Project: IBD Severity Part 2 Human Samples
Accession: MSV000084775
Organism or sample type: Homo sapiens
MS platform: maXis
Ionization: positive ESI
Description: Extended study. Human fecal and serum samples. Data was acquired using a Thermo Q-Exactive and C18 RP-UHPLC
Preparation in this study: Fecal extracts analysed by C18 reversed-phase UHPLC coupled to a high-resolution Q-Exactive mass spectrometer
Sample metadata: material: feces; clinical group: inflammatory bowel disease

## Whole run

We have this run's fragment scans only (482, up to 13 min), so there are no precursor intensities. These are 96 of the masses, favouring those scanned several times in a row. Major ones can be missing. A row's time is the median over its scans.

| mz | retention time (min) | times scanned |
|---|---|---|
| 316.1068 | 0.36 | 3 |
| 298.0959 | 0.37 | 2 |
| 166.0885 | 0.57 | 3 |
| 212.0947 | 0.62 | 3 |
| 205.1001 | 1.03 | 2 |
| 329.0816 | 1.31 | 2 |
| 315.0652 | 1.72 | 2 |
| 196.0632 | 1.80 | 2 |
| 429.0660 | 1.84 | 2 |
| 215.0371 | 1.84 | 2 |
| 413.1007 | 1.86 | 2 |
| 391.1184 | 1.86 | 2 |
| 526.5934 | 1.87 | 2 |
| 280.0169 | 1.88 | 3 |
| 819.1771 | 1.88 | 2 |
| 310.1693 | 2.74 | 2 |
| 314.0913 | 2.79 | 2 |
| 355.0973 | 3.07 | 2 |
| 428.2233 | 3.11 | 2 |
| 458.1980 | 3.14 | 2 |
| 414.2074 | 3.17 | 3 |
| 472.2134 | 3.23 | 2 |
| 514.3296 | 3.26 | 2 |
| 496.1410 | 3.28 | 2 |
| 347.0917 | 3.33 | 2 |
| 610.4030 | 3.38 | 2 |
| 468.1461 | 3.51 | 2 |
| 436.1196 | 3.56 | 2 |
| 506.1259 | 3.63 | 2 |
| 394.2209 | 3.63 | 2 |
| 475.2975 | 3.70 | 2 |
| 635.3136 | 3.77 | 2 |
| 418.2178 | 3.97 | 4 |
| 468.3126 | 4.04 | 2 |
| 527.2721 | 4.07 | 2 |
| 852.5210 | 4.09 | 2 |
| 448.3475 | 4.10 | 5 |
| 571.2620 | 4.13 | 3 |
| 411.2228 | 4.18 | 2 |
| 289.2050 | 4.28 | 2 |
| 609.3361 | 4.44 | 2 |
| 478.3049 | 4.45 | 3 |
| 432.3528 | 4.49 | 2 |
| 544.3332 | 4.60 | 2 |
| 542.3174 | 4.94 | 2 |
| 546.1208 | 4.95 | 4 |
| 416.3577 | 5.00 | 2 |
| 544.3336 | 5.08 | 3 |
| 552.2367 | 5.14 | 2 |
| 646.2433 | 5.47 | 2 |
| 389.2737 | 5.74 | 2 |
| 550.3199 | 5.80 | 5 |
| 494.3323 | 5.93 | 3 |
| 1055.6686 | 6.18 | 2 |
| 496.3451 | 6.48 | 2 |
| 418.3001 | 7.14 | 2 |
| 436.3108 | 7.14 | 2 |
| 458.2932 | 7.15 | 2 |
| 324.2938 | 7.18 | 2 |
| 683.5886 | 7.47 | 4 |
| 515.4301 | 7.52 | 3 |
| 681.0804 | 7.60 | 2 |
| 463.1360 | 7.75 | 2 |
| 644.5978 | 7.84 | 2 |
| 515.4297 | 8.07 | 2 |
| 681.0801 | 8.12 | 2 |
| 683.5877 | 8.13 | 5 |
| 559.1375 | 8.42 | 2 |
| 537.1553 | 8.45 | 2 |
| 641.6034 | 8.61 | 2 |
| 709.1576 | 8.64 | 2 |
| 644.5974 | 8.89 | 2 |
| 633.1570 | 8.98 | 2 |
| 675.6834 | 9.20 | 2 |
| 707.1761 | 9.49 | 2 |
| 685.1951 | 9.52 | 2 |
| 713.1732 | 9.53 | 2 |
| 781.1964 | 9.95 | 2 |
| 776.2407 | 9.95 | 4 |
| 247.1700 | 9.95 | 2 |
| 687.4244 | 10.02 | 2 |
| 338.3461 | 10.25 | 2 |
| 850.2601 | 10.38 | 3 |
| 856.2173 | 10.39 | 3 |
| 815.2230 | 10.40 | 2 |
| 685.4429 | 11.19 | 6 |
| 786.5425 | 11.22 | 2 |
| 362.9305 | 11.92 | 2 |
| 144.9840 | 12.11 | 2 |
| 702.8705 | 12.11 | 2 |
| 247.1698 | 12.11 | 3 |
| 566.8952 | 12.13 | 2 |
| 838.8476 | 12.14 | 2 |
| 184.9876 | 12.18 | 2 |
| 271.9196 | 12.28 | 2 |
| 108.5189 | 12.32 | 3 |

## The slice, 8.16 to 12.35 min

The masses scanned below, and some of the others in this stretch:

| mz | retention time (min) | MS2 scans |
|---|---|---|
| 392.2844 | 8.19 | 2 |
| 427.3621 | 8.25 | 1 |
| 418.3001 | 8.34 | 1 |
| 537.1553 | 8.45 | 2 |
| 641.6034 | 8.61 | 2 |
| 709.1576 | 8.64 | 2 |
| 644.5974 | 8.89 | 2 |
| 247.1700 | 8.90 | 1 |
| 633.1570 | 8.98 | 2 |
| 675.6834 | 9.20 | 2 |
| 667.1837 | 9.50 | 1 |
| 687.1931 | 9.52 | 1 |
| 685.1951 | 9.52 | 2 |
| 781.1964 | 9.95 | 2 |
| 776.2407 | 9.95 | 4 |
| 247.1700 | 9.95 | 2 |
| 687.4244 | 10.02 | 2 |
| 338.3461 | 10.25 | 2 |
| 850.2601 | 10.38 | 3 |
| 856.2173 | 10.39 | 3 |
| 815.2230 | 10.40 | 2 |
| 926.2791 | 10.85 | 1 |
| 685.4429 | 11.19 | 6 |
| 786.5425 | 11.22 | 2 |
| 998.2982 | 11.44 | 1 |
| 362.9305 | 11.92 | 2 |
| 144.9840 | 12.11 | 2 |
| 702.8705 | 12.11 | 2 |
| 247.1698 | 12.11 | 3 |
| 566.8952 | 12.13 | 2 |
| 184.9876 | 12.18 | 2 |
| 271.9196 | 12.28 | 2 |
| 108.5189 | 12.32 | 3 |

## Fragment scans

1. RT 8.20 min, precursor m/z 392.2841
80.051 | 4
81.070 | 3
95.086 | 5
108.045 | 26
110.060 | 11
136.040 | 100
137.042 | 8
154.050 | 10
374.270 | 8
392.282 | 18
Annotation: [M+H]+ of C23H37NO4; probably 5-(hexadecanoylamino)-2-hydroxybenzoic acid, CCCCCCCCCCCCCCCC(=O)Nc1ccc(O)c(C(=O)O)c1 or a near isomer. Estimated probability 0.74. Class: Benzene and substituted derivatives.
Fragment ions:
- 392.282 C23H38NO4+ precursor
- 374.270 C23H36NO3+ (loss of H2O)
- 154.050 C7H8NO3+
- 136.040 C7H6NO2+
- 110.060 C6H8NO+
- 108.045 C6H6NO+
- 95.086 C7H11+

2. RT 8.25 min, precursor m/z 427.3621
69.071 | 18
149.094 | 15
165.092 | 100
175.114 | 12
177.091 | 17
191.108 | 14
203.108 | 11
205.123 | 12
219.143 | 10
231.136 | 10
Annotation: Tentative composition C29H47O2+. A better scan would help confirm this. Estimated probability 0.90.
Ranked candidates for C29H46O2 [M+H]+:
- CC(C)=CCCC(C)=CCCC(C)CCCC1(C)CCc2c(C)c(O)c(C)c(C)c2O1: 39%
- something else: 61%
Fragment ions:
- 231.136 C15H19O2+
- 205.123 C13H17O2+
- 203.108 C13H15O2+
- 191.108 C12H15O2+
- 177.091 C11H13O2+
- 165.092 C10H13O2+
- 149.094 C10H13O+
- 69.071 C5H9+

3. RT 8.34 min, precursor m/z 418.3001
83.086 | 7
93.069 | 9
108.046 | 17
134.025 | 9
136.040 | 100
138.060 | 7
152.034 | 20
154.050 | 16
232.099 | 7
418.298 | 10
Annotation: A weak lead: FA 18:1 amide of 5-aminosalicylic acid, C25H39NO4, [M+H]+. Estimated probability 0.52.
Fragment ions:
- 154.050 C7H8NO3+
- 152.034 C7H6NO3+
- 136.040 C7H6NO2+
- 93.069 C7H9+
- 83.086 C6H11+

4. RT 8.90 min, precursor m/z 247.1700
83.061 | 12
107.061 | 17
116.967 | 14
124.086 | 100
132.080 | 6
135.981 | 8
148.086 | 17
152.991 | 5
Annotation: Tentative composition C12H19N6+. Estimated probability 0.74.
Fragment ions:
- 148.086 C8H10N3+ (loss of C4H9N3)
- 132.080 C9H10N+
- 124.086 C6H10N3+
- 107.061 C6H7N2+
- 83.061 C4H7N2+

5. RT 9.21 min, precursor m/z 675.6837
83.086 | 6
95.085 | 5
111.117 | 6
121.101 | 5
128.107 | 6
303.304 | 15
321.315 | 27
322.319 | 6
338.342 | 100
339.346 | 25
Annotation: Ion formula C44H87N2O2+; adduct and structure open. Estimated probability 0.99. Class: Fatty Acyls.
Fragment ions:
- 338.342 C22H44NO+
- 321.315 C22H41O+
- 303.304 C22H39+
- 128.107 C7H14NO+
- 121.101 C9H13+
- 111.117 C8H15+
- 95.085 C7H11+
- 83.086 C6H11+

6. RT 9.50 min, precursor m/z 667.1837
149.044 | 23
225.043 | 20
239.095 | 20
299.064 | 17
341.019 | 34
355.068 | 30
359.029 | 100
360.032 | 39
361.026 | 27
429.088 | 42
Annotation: Reads as siloxane background ion. Estimated probability 0.95.

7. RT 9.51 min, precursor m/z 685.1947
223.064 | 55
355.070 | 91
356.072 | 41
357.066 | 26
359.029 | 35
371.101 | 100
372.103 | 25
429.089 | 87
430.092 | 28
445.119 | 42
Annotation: Reads as siloxane background ion. Estimated probability 0.95.

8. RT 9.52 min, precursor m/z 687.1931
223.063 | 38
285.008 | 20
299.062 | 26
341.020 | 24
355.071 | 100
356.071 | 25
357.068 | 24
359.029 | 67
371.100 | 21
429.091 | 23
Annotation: Reads as siloxane background ion. Estimated probability 0.95.

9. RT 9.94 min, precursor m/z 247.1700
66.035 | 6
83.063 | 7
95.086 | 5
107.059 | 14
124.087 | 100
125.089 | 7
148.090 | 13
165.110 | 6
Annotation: Tentative composition C12H19N6+. Estimated probability 0.74.
Fragment ions:
- 124.087 C6H10N3+
- 107.059 C6H7N2+
- 95.086 C7H11+
- 66.035 C4H4N+

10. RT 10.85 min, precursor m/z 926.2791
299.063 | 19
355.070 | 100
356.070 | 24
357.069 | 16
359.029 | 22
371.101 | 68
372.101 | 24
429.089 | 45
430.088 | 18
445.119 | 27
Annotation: Reads as siloxane background ion. Estimated probability 0.95.

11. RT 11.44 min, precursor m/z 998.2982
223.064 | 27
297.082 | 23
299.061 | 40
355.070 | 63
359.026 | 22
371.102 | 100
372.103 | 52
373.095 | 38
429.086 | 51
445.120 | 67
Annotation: Reads as siloxane background ion. Estimated probability 0.95.

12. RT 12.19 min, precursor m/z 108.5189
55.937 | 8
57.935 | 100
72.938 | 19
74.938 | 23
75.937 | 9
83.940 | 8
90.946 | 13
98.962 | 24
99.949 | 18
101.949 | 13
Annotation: Reads as inorganic or metal-containing ion. Estimated probability 0.80.

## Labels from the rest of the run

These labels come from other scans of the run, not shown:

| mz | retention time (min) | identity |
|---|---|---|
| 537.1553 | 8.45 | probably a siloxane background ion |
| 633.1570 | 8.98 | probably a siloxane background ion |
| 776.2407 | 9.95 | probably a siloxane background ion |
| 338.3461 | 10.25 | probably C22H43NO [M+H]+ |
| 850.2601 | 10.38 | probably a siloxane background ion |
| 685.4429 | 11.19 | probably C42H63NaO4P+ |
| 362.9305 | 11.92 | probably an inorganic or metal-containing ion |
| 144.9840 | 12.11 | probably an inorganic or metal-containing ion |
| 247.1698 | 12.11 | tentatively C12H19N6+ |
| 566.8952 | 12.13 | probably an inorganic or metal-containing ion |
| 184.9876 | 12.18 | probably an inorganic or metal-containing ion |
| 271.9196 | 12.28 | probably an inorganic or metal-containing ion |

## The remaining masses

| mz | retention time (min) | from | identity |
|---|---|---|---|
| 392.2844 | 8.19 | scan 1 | likely 5-(hexadecanoylamino)-2-hydroxybenzoic acid or an isomer, C23H37NO4 [M+H]+ |
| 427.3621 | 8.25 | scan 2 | tentatively C29H47O2+ |
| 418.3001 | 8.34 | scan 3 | tentatively FA 18:1 amide of 5-aminosalicylic acid, C25H39NO4 [M+H]+ |
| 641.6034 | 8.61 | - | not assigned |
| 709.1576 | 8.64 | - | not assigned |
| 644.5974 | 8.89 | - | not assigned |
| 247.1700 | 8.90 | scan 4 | tentatively C12H19N6+ |
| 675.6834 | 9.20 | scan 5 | C44H87N2O2+ |
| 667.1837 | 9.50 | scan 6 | probably a siloxane background ion |
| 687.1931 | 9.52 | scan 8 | probably a siloxane background ion |
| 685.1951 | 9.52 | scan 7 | probably a siloxane background ion |
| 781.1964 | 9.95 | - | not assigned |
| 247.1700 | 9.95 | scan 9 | tentatively C12H19N6+ |
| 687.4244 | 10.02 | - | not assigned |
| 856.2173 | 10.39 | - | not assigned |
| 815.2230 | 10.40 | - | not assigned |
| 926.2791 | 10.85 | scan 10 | probably a siloxane background ion |
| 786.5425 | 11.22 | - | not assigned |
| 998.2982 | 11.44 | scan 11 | probably a siloxane background ion |
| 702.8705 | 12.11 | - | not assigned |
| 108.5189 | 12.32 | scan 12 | probably an inorganic or metal-containing ion |